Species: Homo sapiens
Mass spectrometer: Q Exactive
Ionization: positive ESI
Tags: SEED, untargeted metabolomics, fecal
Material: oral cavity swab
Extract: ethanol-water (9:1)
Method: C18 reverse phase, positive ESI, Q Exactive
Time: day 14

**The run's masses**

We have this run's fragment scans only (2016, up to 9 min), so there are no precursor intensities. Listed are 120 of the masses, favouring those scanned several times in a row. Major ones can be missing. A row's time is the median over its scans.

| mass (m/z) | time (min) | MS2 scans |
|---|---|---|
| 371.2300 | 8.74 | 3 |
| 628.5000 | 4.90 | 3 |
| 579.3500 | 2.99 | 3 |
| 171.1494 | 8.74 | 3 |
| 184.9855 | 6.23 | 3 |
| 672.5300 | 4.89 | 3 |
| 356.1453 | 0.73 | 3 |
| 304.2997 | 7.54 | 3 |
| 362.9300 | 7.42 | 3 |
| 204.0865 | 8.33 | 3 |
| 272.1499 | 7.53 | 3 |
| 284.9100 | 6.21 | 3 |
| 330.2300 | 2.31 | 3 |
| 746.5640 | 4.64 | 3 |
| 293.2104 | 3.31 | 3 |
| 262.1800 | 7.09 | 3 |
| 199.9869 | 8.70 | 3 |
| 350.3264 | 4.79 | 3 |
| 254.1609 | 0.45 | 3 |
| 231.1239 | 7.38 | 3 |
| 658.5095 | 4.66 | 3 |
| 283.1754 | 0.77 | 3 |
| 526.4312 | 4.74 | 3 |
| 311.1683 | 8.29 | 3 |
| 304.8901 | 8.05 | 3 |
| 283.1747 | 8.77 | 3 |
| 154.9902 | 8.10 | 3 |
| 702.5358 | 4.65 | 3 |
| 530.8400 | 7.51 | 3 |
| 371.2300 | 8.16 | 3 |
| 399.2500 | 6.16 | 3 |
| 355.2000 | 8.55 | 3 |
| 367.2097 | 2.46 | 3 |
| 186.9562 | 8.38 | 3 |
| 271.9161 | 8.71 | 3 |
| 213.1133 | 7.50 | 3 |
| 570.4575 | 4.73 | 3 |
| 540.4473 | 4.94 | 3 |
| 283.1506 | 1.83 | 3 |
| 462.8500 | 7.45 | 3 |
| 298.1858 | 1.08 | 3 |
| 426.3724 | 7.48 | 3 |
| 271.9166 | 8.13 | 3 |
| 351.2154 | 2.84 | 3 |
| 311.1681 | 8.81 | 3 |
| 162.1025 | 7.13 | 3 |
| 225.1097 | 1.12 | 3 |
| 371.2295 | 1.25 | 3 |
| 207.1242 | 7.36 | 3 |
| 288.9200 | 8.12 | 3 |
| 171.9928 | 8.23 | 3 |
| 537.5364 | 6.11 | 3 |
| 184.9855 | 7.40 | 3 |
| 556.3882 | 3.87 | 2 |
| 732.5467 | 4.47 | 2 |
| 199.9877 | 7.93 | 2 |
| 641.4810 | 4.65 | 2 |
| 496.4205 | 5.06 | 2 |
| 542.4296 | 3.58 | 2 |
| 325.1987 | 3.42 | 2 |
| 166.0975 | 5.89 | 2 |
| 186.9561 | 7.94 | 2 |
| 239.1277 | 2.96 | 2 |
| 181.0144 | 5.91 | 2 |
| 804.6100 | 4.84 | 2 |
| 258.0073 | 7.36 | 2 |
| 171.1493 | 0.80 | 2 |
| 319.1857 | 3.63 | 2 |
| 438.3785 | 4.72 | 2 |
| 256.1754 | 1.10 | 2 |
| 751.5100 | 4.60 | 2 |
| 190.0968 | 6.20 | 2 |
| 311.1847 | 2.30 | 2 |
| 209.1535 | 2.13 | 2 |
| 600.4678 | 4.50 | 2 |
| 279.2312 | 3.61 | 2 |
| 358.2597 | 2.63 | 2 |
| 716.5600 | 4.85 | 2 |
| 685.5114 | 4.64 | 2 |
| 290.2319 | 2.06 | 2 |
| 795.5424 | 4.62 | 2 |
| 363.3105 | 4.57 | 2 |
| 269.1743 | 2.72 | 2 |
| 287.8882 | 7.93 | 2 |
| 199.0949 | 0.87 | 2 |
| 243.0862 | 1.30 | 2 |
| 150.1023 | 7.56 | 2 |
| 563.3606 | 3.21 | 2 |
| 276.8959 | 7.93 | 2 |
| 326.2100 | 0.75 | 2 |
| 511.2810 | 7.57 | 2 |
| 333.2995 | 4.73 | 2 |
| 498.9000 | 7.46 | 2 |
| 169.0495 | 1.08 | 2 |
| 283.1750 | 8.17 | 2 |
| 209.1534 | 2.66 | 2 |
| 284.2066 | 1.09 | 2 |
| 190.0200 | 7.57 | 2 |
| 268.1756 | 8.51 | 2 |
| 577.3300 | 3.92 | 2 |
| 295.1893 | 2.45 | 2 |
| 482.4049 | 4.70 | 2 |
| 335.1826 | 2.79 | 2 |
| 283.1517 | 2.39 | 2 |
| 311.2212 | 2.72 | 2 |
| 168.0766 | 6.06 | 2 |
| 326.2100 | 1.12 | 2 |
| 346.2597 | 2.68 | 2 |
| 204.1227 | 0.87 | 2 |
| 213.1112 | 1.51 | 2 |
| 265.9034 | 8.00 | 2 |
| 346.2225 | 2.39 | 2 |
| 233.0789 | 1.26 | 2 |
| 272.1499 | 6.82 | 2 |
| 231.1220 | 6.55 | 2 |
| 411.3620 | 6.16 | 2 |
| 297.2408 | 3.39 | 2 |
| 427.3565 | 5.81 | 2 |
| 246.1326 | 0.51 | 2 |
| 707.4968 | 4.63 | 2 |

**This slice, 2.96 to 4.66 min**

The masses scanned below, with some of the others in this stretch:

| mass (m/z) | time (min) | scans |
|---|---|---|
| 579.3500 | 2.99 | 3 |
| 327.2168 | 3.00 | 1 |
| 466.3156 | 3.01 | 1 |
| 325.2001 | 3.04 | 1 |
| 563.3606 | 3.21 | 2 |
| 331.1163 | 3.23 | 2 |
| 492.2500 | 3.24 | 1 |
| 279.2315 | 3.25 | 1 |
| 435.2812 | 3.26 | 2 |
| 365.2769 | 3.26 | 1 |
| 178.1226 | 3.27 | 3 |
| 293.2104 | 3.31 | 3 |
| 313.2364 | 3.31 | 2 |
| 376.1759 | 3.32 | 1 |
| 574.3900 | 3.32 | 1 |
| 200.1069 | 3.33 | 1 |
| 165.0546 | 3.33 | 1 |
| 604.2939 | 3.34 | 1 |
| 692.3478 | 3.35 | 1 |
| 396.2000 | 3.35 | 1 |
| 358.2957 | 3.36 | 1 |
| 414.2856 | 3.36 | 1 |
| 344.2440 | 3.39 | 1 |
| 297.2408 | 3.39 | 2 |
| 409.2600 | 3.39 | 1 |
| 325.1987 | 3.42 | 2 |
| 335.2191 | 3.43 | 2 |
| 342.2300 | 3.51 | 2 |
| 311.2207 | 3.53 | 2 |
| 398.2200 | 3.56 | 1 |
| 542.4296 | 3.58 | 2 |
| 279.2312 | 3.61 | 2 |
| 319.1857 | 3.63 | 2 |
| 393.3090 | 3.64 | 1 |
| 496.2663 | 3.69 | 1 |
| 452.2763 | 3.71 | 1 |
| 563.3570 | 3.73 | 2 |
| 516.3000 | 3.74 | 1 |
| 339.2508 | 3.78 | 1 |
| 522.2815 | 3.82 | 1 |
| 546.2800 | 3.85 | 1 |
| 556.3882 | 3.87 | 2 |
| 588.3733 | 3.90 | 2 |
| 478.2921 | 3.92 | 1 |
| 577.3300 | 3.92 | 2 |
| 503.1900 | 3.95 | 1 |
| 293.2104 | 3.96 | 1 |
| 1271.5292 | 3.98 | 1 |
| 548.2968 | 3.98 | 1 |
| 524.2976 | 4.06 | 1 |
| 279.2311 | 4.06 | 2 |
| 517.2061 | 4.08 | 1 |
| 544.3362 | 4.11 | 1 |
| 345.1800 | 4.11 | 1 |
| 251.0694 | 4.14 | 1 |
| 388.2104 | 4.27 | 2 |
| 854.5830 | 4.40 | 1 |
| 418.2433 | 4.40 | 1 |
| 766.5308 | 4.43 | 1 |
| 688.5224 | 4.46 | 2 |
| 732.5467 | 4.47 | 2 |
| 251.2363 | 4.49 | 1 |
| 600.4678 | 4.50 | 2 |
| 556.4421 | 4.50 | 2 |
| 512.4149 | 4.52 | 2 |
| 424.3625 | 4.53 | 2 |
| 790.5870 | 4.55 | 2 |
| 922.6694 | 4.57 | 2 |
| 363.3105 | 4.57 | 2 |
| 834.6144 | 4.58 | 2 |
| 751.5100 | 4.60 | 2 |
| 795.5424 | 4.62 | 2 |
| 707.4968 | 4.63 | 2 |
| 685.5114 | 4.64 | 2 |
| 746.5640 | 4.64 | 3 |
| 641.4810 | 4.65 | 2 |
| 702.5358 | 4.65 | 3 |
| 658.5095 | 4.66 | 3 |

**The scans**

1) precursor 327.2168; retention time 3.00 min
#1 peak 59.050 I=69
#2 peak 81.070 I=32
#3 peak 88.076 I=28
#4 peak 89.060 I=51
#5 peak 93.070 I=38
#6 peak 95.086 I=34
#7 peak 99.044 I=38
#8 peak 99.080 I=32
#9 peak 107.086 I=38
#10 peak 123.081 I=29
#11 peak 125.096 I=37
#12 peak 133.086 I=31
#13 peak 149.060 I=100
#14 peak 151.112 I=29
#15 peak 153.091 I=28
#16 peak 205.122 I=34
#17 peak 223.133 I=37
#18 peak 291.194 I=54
Best ion formula, uncertain: C18H31O5+.
Peak assignments: m/z 59.050 C3H7O+; m/z 81.070 C6H9+; m/z 93.070 C7H9+; m/z 95.086 C7H11+; m/z 99.044 C5H7O2+; m/z 99.080 C6H11O+; m/z 107.086 C8H11+; m/z 123.081 C8H11O+; m/z 125.096 C8H13O+; m/z 149.060 C9H9O2+; m/z 151.112 C10H15O+; m/z 153.091 C9H13O2+; m/z 223.133 C13H19O3+; m/z 291.194 C18H27O3+

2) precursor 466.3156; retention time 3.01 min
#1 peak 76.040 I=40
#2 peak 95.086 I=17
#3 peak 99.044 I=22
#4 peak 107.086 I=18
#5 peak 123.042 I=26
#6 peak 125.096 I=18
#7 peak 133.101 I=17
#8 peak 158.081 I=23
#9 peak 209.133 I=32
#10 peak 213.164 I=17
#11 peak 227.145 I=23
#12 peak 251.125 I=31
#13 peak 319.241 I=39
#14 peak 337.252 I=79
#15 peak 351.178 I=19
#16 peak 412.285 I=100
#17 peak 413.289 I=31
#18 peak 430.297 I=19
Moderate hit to glycocholic acid, CC(CCC(=O)NCC(=O)O)C1CCC2C3C(O)CC4CC(O)CCC4(C)C3CC(O)C12C; C26H43NO6 as [M+H]+. The formula is firmer than the structure. Class: Steroids and steroid derivatives.
Peak assignments: m/z 76.040 C2H6NO2+; m/z 95.086 C7H11+; m/z 107.086 C8H11+; m/z 133.101 C10H13+; m/z 158.081 C7H12NO3+; m/z 209.133 C16H17+; m/z 213.164 C16H21+; m/z 319.241 C24H31+; m/z 337.252 C24H33O+; m/z 412.285 C26H38NO3+; m/z 430.297 C26H40NO4+

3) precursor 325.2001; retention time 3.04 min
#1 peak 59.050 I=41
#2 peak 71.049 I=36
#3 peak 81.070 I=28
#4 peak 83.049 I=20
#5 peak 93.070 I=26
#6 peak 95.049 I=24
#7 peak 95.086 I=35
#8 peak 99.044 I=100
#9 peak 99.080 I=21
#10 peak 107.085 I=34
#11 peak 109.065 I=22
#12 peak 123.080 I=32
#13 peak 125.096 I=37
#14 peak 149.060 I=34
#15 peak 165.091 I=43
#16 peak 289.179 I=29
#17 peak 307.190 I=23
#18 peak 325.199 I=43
The ion is C18H29O5+.
Peak assignments: m/z 59.050 C3H7O+; m/z 71.049 C4H7O+; m/z 81.070 C6H9+; m/z 83.049 C5H7O+; m/z 93.070 C7H9+; m/z 95.049 C6H7O+; m/z 95.086 C7H11+; m/z 99.044 C5H7O2+; m/z 99.080 C6H11O+; m/z 107.085 C8H11+; m/z 109.065 C7H9O+; m/z 123.080 C8H11O+; m/z 125.096 C8H13O+; m/z 149.060 C9H9O2+; m/z 165.091 C10H13O2+; m/z 289.179 C18H25O3+; m/z 307.190 C18H27O4+; m/z 325.199 precursor

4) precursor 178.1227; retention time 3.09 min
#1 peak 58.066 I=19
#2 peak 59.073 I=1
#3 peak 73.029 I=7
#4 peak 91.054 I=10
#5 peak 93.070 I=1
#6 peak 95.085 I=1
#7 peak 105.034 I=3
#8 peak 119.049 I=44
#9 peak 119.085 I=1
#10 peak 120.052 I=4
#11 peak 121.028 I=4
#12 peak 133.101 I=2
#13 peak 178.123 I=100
The ion is C11H16NO+.
Chance of each structure for C11H16NO [M]+: (2-formylphenyl)methyl-trimethylazanium, C[N+](C)(C)Cc1ccccc1C=O: 16%; trimethyl(phenacyl)azanium, C[N+](C)(C)CC(=O)c1ccccc1: 9%; (3-formylphenyl)methyl-trimethylazanium, C[N+](C)(C)Cc1cccc(C=O)c1: 6%; something else: 69%
Peak assignments: m/z 58.066 C3H8N+; m/z 91.054 C7H7+; m/z 105.034 C7H5O+; m/z 119.049 C8H7O+; m/z 178.123 precursor

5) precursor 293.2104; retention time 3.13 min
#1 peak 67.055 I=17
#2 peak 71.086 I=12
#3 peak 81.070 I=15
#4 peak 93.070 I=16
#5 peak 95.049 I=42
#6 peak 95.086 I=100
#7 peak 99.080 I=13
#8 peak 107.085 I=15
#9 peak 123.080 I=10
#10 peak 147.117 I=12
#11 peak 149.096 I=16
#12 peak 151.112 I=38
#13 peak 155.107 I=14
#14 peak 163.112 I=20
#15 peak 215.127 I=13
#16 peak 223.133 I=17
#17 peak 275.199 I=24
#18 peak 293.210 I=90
The ion is C18H29O3+.
Peak assignments: m/z 67.055 C5H7+; m/z 71.086 C5H11+; m/z 81.070 C6H9+; m/z 93.070 C7H9+; m/z 95.049 C6H7O+; m/z 95.086 C7H11+; m/z 99.080 C6H11O+; m/z 107.085 C8H11+; m/z 123.080 C8H11O+; m/z 147.117 C11H15+; m/z 149.096 C10H13O+; m/z 151.112 C10H15O+; m/z 155.107 C9H15O2+; m/z 163.112 C11H15O+; m/z 223.133 C13H19O3+; m/z 275.199 C18H27O2+; m/z 293.210 precursor

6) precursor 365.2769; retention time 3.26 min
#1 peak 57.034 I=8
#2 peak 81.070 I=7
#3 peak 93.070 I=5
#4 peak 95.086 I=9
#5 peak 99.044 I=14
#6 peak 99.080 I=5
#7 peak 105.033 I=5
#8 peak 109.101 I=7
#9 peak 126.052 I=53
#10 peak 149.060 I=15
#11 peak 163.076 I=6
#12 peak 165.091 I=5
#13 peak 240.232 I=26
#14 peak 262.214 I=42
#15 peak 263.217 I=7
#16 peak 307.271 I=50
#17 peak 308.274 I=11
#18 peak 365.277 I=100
Likely Lauramidopropyl betaine, CCCCCCCCCCCC(=O)NCCC[N+](C)(C)CC(=O)[O-] or a close isomer (C19H38N2O3, [M+Na]+).
Peak assignments: m/z 57.034 C3H5O+; m/z 81.070 C6H9+; m/z 93.070 C7H9+; m/z 95.086 C7H11+; m/z 99.044 C5H7O2+; m/z 99.080 C6H11O+; m/z 105.033 C7H5O+; m/z 109.101 C8H13+; m/z 126.052 C4H9NNaO2+; m/z 149.060 C9H9O2+; m/z 163.076 C10H11O2+; m/z 165.091 C10H13O2+; m/z 240.232 C15H30NO+; m/z 262.214 C15H29NNaO+; m/z 307.271 C17H36N2NaO+; m/z 365.277 precursor

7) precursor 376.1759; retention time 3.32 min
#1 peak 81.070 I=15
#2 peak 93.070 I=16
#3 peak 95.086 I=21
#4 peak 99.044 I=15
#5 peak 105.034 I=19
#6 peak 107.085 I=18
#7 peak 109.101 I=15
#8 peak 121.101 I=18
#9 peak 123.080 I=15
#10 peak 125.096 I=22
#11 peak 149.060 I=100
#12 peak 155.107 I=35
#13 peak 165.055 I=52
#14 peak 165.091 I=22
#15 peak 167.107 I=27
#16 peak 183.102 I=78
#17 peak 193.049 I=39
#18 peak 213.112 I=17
[M+NH4]+ of C20H22O6; a weak lead is Triethylene glycol dibenzoate, O=C(OCCOCCOCCOC(=O)c1ccccc1)c1ccccc1 or something close to it.
Chance of each structure for C20H22O6 [M+NH4]+: Triethylene glycol dibenzoate, O=C(OCCOCCOCCOC(=O)c1ccccc1)c1ccccc1: 25%; something else: 75%
Peak assignments: m/z 81.070 C6H9+; m/z 93.070 C7H9+; m/z 95.086 C7H11+; m/z 99.044 C5H7O2+; m/z 105.034 C7H5O+; m/z 107.085 C8H11+; m/z 109.101 C8H13+; m/z 121.101 C9H13+; m/z 123.080 C8H11O+; m/z 125.096 C8H13O+; m/z 149.060 C9H9O2+; m/z 155.107 C9H15O2+; m/z 165.055 C9H9O3+; m/z 165.091 C10H13O2+; m/z 167.107 C10H15O2+; m/z 183.102 C10H15O3+; m/z 193.049 C10H9O4+; m/z 213.112 C11H17O4+

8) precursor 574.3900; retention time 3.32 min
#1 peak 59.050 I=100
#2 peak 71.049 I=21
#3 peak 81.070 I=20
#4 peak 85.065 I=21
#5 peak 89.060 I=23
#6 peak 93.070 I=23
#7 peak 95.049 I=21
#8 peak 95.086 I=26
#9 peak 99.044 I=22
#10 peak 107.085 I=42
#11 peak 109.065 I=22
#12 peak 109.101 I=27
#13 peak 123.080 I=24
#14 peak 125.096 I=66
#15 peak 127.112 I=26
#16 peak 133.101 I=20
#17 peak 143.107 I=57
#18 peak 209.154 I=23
Fragments with one fitting formula: 133.101 C10H13+, 109.101 C8H13+, 107.085 C8H11+, 99.044 C5H7O2+, 95.086 C7H11+, 93.070 C7H9+, 89.060 C4H9O2+, 85.065 C5H9O+, 81.070 C6H9+, 71.049 C4H7O+, 59.050 C3H7O+.

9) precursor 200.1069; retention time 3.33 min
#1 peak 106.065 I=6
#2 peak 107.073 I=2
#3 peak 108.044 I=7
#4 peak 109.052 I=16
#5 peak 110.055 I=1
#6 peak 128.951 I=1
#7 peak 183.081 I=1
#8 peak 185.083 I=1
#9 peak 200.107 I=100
Likely formula C13H13NO ([M+H]+, ion C13H14NO+). Likely class: Benzene and substituted derivatives.
Chance of each structure for C13H13NO [M+H]+: p-(p-Toluidino)phenol, Cc1ccc(Nc2ccc(O)cc2)cc1: 16%; 4-(2-methylanilino)phenol, Cc1ccccc1Nc1ccc(O)cc1: 3%; something else: 81%
Peak assignments: m/z 106.065 C7H8N+; m/z 107.073 C7H9N+•; m/z 108.044 C6H6NO+; m/z 109.052 C6H7NO+•; m/z 200.107 precursor

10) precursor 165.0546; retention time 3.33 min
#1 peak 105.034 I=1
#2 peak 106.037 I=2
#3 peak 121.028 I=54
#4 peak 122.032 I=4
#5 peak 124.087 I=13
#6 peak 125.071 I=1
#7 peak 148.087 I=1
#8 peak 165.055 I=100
Best ion formula, uncertain: C9H9O3+.
Peak assignments: m/z 121.028 C7H5O2+; m/z 165.055 precursor

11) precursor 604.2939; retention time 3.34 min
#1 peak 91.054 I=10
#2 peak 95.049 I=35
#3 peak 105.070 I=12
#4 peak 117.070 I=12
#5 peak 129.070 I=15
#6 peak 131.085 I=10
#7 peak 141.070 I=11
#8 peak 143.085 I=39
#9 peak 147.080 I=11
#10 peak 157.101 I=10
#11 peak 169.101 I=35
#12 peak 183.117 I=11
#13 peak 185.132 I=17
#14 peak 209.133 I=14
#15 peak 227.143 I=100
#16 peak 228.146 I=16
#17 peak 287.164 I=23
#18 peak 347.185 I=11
Likely formula C28H42O13 ([M+NH4]+, ion C28H46NO13+). A better scan would help confirm this.
Peak assignments: m/z 91.054 C7H7+; m/z 95.049 C6H7O+; m/z 105.070 C8H9+; m/z 117.070 C9H9+; m/z 129.070 C10H9+; m/z 131.085 C10H11+; m/z 141.070 C11H9+; m/z 143.085 C11H11+; m/z 147.080 C10H11O+; m/z 157.101 C12H13+; m/z 169.101 C13H13+; m/z 183.117 C14H15+; m/z 185.132 C14H17+; m/z 209.133 C16H17+; m/z 227.143 C16H19O+; m/z 287.164 C18H23O3+; m/z 347.185 C20H27O5+

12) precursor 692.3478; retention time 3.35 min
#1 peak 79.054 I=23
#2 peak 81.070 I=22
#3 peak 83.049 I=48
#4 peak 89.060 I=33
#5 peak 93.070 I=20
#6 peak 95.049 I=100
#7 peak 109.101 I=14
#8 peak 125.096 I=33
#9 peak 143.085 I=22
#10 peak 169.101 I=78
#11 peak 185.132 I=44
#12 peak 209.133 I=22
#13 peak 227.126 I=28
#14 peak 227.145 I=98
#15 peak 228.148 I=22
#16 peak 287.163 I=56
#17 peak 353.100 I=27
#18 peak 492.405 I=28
Fragments with one fitting formula: 169.101 C13H13+, 143.085 C11H11+, 109.101 C8H13+, 93.070 C7H9+, 89.060 C4H9O2+, 81.070 C6H9+, 79.054 C6H7+.

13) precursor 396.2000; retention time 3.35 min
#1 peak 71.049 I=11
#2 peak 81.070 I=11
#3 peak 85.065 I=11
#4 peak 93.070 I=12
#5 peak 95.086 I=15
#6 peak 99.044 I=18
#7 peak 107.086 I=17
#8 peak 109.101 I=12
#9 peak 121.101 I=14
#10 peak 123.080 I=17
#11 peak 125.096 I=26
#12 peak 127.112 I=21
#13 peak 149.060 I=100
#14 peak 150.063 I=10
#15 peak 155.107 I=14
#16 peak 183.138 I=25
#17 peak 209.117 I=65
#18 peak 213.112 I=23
Likely formula C20H26O7 ([M+NH4]+, ion C20H30NO7+). A better scan would help confirm this.
Peak assignments: m/z 71.049 C4H7O+; m/z 81.070 C6H9+; m/z 85.065 C5H9O+; m/z 93.070 C7H9+; m/z 95.086 C7H11+; m/z 99.044 C5H7O2+; m/z 107.086 C8H11+; m/z 109.101 C8H13+; m/z 121.101 C9H13+; m/z 123.080 C8H11O+; m/z 125.096 C8H13O+; m/z 127.112 C8H15O+; m/z 149.060 C9H9O2+; m/z 155.107 C9H15O2+; m/z 183.138 C11H19O2+; m/z 209.117 C12H17O3+; m/z 213.112 C11H17O4+

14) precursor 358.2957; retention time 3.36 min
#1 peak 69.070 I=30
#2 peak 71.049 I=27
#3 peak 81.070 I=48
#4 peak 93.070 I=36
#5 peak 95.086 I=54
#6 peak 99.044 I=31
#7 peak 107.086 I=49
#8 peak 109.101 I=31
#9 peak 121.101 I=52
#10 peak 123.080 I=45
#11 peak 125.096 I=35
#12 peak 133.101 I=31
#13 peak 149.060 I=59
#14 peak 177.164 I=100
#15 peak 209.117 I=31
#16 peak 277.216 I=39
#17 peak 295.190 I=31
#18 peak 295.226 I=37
Likely formula C20H36O4 ([M+NH4]+, ion C20H40NO4+).
Peak assignments: m/z 69.070 C5H9+; m/z 71.049 C4H7O+; m/z 81.070 C6H9+; m/z 93.070 C7H9+; m/z 95.086 C7H11+; m/z 99.044 C5H7O2+; m/z 107.086 C8H11+; m/z 109.101 C8H13+; m/z 121.101 C9H13+; m/z 123.080 C8H11O+; m/z 125.096 C8H13O+; m/z 133.101 C10H13+; m/z 149.060 C9H9O2+; m/z 177.164 C13H21+; m/z 277.216 C18H29O2+; m/z 295.226 C18H31O3+

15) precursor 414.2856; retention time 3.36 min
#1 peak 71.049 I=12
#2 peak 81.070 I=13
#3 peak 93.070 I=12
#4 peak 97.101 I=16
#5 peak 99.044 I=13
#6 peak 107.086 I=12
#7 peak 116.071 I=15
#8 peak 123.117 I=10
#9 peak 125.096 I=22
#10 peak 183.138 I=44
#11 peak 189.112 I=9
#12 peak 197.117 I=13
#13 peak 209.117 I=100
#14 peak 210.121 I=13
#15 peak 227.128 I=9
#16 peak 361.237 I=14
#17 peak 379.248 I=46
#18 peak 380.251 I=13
Likely formula C22H36O6 ([M+NH4]+, ion C22H40NO6+).
Peak assignments: m/z 71.049 C4H7O+; m/z 81.070 C6H9+; m/z 93.070 C7H9+; m/z 97.101 C7H13+; m/z 99.044 C5H7O2+; m/z 107.086 C8H11+; m/z 123.117 C9H15+; m/z 125.096 C8H13O+; m/z 183.138 C11H19O2+; m/z 189.112 C9H17O4+; m/z 197.117 C11H17O3+; m/z 209.117 C12H17O3+; m/z 227.128 C12H19O4+; m/z 361.237 C22H33O4+; m/z 379.248 C22H35O5+

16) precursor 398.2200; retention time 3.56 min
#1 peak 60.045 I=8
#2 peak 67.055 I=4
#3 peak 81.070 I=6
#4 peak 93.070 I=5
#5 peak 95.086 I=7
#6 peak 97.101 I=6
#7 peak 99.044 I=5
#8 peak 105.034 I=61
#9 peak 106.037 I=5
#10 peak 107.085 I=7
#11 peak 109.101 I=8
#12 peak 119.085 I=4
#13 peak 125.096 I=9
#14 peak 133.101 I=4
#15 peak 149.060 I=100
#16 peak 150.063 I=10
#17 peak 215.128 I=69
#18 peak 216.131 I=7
Likely formula C20H28O7 ([M+NH4]+, ion C20H32NO7+). Likely class: Benzene and substituted derivatives.
Chance of each structure for C20H28O7 [M+NH4]+: O=C(O)CCCCCCCC(=O)OCCOCCOC(=O)c1ccccc1 (in silico): 20%; something else: 80%
Peak assignments: m/z 81.070 C6H9+; m/z 93.070 C7H9+; m/z 95.086 C7H11+; m/z 97.101 C7H13+; m/z 99.044 C5H7O2+; m/z 105.034 C7H5O+; m/z 107.085 C8H11+; m/z 109.101 C8H13+; m/z 119.085 C9H11+; m/z 125.096 C8H13O+; m/z 133.101 C10H13+; m/z 149.060 C9H9O2+; m/z 215.128 C11H19O4+

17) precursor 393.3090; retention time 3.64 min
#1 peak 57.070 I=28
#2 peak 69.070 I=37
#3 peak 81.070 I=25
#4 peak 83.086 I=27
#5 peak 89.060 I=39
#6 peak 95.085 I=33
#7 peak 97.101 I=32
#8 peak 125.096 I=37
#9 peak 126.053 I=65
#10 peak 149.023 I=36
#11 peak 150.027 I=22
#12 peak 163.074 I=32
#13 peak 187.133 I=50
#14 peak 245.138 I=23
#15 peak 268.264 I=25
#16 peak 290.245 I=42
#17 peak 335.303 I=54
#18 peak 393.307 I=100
Likely Myristamidopropyl betaine, CCCCCCCCCCCCCC(=O)NCCC[N+](C)(C)CC(=O)[O-] or a close isomer (C21H42N2O3, [M+Na]+). This ion alone may not settle the call.
Peak assignments: m/z 57.070 C4H9+; m/z 69.070 C5H9+; m/z 81.070 C6H9+; m/z 83.086 C6H11+; m/z 95.085 C7H11+; m/z 97.101 C7H13+; m/z 125.096 C8H13O+; m/z 126.053 C4H9NNaO2+; m/z 187.133 C10H19O3+; m/z 268.264 C17H34NO+; m/z 290.245 C17H33NNaO+; m/z 335.303 C19H40N2NaO+; m/z 393.307 precursor

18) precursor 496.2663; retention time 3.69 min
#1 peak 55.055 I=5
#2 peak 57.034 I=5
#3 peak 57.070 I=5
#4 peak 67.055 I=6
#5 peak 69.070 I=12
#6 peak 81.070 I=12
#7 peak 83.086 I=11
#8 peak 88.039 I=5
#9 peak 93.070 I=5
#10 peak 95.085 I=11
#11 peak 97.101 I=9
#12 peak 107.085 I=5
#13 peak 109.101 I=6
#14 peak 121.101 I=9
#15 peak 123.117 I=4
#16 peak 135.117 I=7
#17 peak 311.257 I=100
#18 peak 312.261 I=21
The ion is C22H43NO9P+. Likely class: Glycerophospholipids.
Peak assignments: m/z 55.055 C4H7+; m/z 57.034 C3H5O+; m/z 57.070 C4H9+; m/z 67.055 C5H7+; m/z 69.070 C5H9+; m/z 81.070 C6H9+; m/z 83.086 C6H11+; m/z 88.039 C3H6NO2+; m/z 93.070 C7H9+; m/z 95.085 C7H11+; m/z 97.101 C7H13+; m/z 107.085 C8H11+; m/z 109.101 C8H13+; m/z 121.101 C9H13+; m/z 135.117 C10H15+; m/z 311.257 C19H35O3+

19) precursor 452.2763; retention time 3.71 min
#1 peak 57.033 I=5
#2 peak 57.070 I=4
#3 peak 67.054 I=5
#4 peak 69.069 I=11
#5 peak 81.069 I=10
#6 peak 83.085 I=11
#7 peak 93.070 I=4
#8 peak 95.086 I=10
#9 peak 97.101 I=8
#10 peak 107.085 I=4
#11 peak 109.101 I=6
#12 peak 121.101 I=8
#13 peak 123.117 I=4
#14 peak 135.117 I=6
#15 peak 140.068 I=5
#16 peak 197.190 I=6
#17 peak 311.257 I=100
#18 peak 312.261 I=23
Lipid: LPE 16:1 (C21H42NO7P, [M+H]+).
Peak assignments: m/z 57.033 C3H5O+; m/z 67.054 C5H7+; m/z 69.069 C5H9+; m/z 81.069 C6H9+; m/z 83.085 C6H11+; m/z 93.070 C7H9+; m/z 95.086 C7H11+; m/z 97.101 C7H13+; m/z 107.085 C8H11+; m/z 109.101 C8H13+; m/z 121.101 C9H13+; m/z 123.117 C9H15+; m/z 135.117 C10H15+; m/z 197.190 C13H25O+; m/z 311.257 C19H35O3+

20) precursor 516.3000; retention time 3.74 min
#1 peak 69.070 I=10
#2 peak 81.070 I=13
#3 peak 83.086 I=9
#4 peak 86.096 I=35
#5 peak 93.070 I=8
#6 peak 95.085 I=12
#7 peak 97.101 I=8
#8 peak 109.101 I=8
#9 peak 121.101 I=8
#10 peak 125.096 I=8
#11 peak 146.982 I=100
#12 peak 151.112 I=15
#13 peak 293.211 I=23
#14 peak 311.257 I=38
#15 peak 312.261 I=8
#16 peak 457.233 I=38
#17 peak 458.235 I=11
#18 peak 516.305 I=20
Best ion formula, uncertain: C26H46NO7S+. The call may need more than this one scan.

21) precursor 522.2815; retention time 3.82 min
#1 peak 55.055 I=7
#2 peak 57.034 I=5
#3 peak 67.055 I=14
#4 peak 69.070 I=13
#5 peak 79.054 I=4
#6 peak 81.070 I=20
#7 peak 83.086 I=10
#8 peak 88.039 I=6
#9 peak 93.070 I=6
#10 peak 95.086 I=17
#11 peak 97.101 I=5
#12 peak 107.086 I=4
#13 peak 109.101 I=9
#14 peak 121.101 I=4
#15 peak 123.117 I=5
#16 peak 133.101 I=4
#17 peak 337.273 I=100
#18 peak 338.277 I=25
The ion is C24H45NO9P+. Likely class: Glycerophospholipids.
Peak assignments: m/z 55.055 C4H7+; m/z 57.034 C3H5O+; m/z 67.055 C5H7+; m/z 69.070 C5H9+; m/z 81.070 C6H9+; m/z 83.086 C6H11+; m/z 88.039 C3H6NO2+; m/z 93.070 C7H9+; m/z 95.086 C7H11+; m/z 97.101 C7H13+; m/z 107.086 C8H11+; m/z 109.101 C8H13+; m/z 121.101 C9H13+; m/z 123.117 C9H15+; m/z 133.101 C10H13+; m/z 337.273 C21H37O3+

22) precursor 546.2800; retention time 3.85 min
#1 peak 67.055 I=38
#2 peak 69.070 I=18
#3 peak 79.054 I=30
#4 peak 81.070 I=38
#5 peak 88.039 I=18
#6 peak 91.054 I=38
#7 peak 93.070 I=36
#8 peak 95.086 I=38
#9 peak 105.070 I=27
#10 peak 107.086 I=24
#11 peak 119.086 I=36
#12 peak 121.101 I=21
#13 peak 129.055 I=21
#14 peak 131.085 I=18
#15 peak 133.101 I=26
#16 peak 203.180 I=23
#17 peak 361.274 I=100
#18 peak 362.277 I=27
A weak lead: LPS 20:4, C26H44NO9P, [M+H]+.
Peak assignments: m/z 67.055 C5H7+; m/z 69.070 C5H9+; m/z 79.054 C6H7+; m/z 81.070 C6H9+; m/z 88.039 C3H6NO2+; m/z 91.054 C7H7+; m/z 93.070 C7H9+; m/z 95.086 C7H11+; m/z 105.070 C8H9+; m/z 107.086 C8H11+; m/z 119.086 C9H11+; m/z 121.101 C9H13+; m/z 129.055 C6H9O3+; m/z 131.085 C10H11+; m/z 133.101 C10H13+; m/z 203.180 C15H23+; m/z 361.274 C23H37O3+

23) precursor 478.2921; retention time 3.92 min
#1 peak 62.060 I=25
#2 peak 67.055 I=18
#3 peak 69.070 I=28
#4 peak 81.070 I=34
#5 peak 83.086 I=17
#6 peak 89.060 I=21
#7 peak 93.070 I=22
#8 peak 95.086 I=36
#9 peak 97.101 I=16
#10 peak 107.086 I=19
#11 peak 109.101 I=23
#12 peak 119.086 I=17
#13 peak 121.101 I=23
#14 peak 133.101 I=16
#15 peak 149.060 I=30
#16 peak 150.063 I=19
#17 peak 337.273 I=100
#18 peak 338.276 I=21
[M+H]+ of LPE 18:2, C23H44NO7P (rule-based lipid annotation). Double-bond position and branching are not determined.
Peak assignments: m/z 62.060 C2H8NO+; m/z 67.055 C5H7+; m/z 69.070 C5H9+; m/z 81.070 C6H9+; m/z 83.086 C6H11+; m/z 89.060 C4H9O2+; m/z 93.070 C7H9+; m/z 95.086 C7H11+; m/z 97.101 C7H13+; m/z 107.086 C8H11+; m/z 109.101 C8H13+; m/z 119.086 C9H11+; m/z 121.101 C9H13+; m/z 133.101 C10H13+; m/z 149.060 C9H9O2+; m/z 337.273 C21H37O3+

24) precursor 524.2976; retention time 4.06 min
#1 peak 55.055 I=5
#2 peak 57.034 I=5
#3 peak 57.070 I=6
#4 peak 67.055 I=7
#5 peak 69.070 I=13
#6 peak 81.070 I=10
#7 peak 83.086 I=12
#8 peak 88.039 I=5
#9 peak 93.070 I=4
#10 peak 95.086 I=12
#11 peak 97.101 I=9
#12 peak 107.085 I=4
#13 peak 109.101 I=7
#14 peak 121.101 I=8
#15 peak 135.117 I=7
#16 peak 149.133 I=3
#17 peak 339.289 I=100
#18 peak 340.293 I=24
The ion is C24H47NO9P+. Likely class: Glycerophospholipids.
Peak assignments: m/z 55.055 C4H7+; m/z 57.034 C3H5O+; m/z 57.070 C4H9+; m/z 67.055 C5H7+; m/z 69.070 C5H9+; m/z 81.070 C6H9+; m/z 83.086 C6H11+; m/z 88.039 C3H6NO2+; m/z 93.070 C7H9+; m/z 95.086 C7H11+; m/z 97.101 C7H13+; m/z 109.101 C8H13+; m/z 121.101 C9H13+; m/z 135.117 C10H15+; m/z 339.289 C21H39O3+

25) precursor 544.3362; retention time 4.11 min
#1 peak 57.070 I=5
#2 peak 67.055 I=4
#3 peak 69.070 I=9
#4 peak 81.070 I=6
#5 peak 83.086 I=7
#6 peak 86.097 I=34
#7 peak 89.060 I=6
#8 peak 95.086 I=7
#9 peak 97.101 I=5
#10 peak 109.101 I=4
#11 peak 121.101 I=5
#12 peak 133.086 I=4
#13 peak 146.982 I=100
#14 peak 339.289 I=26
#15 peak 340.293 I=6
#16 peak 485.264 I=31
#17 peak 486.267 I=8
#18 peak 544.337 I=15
[M+Na]+ of LPC 18:1, C26H52NO7P.
Peak assignments: m/z 57.070 C4H9+; m/z 67.055 C5H7+; m/z 69.070 C5H9+; m/z 81.070 C6H9+; m/z 83.086 C6H11+; m/z 86.097 C5H12N+; m/z 95.086 C7H11+; m/z 97.101 C7H13+; m/z 109.101 C8H13+; m/z 121.101 C9H13+; m/z 146.982 C2H5NaO4P+; m/z 339.289 C21H39O3+; m/z 485.264 C23H43NaO7P+; m/z 544.337 precursor

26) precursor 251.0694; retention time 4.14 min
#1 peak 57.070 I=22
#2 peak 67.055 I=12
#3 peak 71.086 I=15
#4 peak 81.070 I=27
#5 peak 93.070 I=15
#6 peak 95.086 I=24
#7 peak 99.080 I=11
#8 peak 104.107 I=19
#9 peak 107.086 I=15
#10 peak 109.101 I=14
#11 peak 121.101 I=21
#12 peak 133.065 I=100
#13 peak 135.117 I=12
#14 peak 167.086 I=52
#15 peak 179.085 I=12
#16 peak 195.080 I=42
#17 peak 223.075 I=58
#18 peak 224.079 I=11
Likely formula C16H10O3 ([M+H]+, ion C16H11O3+).

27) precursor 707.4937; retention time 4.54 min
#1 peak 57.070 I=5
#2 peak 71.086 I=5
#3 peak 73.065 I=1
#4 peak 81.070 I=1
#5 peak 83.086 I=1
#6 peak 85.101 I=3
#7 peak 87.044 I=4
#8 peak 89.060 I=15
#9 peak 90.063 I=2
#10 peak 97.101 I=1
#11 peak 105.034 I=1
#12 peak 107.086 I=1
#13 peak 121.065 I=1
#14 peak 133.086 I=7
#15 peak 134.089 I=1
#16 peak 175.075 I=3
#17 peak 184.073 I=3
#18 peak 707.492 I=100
Likely formula C35H72O12 ([M+Na]+, ion C35H72NaO12+). Likely class: Organooxygen compounds. This ion alone may not settle the call.
Peak assignments: m/z 57.070 C4H9+; m/z 71.086 C5H11+; m/z 73.065 C4H9O+; m/z 81.070 C6H9+; m/z 83.086 C6H11+; m/z 85.101 C6H13+; m/z 87.044 C4H7O2+; m/z 89.060 C4H9O2+; m/z 97.101 C7H13+; m/z 105.034 C7H5O+; m/z 107.086 C8H11+; m/z 121.065 C8H9O+; m/z 133.086 C6H13O3+; m/z 175.075 C11H11O2+; m/z 707.492 precursor

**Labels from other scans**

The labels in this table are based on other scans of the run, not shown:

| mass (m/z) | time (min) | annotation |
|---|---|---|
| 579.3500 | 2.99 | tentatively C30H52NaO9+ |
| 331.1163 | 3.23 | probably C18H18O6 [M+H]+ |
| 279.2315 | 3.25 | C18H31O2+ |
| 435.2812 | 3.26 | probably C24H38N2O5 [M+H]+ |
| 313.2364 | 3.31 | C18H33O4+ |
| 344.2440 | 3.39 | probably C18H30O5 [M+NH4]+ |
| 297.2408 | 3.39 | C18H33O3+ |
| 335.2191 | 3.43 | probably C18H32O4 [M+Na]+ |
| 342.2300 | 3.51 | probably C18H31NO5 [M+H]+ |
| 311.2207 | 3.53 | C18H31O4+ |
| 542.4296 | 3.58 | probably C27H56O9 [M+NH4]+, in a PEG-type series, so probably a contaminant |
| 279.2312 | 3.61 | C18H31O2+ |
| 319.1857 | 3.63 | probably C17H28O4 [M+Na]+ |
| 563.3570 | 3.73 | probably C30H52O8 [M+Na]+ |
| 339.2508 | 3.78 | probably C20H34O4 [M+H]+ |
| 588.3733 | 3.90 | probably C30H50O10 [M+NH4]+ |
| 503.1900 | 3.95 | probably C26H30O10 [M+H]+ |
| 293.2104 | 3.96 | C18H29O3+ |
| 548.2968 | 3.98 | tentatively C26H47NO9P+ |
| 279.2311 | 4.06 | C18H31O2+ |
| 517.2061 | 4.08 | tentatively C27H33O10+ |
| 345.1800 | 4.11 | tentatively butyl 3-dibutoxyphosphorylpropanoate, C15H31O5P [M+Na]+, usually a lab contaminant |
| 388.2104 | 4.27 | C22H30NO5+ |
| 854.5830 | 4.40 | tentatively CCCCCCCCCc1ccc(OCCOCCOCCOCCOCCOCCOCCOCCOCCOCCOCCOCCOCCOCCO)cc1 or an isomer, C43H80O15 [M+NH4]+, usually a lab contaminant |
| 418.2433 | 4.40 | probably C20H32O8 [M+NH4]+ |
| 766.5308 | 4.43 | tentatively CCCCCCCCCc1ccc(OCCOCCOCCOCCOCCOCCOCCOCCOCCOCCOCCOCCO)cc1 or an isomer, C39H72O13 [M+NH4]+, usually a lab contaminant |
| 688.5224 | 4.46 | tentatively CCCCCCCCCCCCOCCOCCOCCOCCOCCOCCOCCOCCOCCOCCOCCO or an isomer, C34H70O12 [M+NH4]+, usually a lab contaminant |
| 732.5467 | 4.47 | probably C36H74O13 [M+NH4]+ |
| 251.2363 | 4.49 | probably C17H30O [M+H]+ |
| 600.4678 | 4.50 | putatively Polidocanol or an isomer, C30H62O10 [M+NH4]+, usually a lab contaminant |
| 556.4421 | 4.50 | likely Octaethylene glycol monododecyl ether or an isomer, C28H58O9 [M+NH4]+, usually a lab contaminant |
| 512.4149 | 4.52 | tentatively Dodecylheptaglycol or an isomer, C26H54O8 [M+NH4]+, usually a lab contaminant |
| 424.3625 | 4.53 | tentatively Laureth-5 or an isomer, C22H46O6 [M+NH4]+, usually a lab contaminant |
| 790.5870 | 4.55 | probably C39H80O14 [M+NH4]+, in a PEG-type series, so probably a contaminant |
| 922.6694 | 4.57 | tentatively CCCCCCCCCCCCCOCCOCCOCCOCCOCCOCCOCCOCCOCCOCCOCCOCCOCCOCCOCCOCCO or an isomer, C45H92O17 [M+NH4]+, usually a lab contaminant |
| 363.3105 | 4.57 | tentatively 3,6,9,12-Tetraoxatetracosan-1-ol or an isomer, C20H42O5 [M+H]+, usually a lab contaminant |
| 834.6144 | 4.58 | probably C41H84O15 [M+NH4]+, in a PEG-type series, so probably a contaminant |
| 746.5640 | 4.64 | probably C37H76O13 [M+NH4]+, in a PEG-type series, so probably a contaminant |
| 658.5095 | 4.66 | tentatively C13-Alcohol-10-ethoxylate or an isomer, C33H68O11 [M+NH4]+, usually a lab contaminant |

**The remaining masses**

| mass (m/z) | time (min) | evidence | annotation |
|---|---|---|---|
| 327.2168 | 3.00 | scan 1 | tentatively C18H31O5+ |
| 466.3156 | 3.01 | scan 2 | tentatively glycocholic acid or an isomer, C26H43NO6 [M+H]+ |
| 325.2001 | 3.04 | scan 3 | C18H29O5+ |
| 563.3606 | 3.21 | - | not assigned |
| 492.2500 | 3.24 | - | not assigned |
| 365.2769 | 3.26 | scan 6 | likely Lauramidopropyl betaine or an isomer, C19H38N2O3 [M+Na]+, usually a lab contaminant |
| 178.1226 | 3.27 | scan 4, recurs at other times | C11H16NO+ (perhaps background, or a peak's tail) |
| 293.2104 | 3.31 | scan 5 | C18H29O3+ |
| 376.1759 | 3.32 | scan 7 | tentatively Triethylene glycol dibenzoate or an isomer, C20H22O6 [M+NH4]+, usually a lab contaminant |
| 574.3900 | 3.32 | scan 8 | not assigned |
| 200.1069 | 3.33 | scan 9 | probably C13H13NO [M+H]+ |
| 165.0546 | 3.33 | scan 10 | tentatively C9H9O3+ |
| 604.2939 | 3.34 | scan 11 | probably C28H42O13 [M+NH4]+ |
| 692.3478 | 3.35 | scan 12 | not assigned |
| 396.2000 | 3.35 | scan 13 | probably C20H26O7 [M+NH4]+ |
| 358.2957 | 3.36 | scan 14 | probably C20H36O4 [M+NH4]+ |
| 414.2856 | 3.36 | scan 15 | probably C22H36O6 [M+NH4]+ |
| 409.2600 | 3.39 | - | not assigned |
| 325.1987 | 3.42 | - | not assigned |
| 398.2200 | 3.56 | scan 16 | probably C20H28O7 [M+NH4]+ |
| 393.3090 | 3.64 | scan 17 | likely Myristamidopropyl betaine or an isomer, C21H42N2O3 [M+Na]+, usually a lab contaminant |
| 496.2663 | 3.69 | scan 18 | C22H43NO9P+ |
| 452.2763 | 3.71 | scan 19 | LPE 16:1, C21H42NO7P [M+H]+ |
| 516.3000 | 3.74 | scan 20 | tentatively C26H46NO7S+ |
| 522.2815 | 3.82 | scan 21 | C24H45NO9P+ |
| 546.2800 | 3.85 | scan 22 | tentatively LPS 20:4, C26H44NO9P [M+H]+ |
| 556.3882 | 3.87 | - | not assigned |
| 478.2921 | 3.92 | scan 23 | LPE 18:2, C23H44NO7P [M+H]+ |
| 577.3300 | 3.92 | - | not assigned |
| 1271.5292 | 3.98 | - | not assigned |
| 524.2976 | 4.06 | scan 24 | C24H47NO9P+ |
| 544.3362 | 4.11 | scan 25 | LPC 18:1, C26H52NO7P [M+Na]+ |
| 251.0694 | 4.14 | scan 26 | probably C16H10O3 [M+H]+ |
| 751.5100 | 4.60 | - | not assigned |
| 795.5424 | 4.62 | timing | probably [M+Na]+ of the molecule that gives 790.5870 (C39H80O14), in a PEG-type series, so probably a contaminant |
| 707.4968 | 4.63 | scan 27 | probably C35H72O12 [M+Na]+ |
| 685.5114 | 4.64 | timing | probably [M+H]+ of the molecule that gives 707.4968 (C35H72O12) |
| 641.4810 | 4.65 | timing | probably [M+H]+ of the molecule that gives 658.5095 (tentatively C13-Alcohol-10-ethoxylate or an isomer), usually a lab contaminant |
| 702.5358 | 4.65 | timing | probably [M+NH4]+ of the molecule that gives 707.4968 (C35H72O12) |

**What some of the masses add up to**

- At 4.55 min, 2 masses probably come from one molecule, C39H80O14, in a PEG-type series, so probably a contaminant: 790.5870 [M+NH4]+ and 795.5424 [M+Na]+.
- At 4.63 min, 3 masses probably come from one molecule, C35H72O12: 707.4968 [M+Na]+, 685.5114 [M+H]+ and 702.5358 [M+NH4]+.
- At 4.66 min, 2 masses probably come from one molecule, tentatively C13-Alcohol-10-ethoxylate or an isomer (C33H68O11), usually a lab contaminant: 658.5095 [M+NH4]+ and 641.4810 [M+H]+.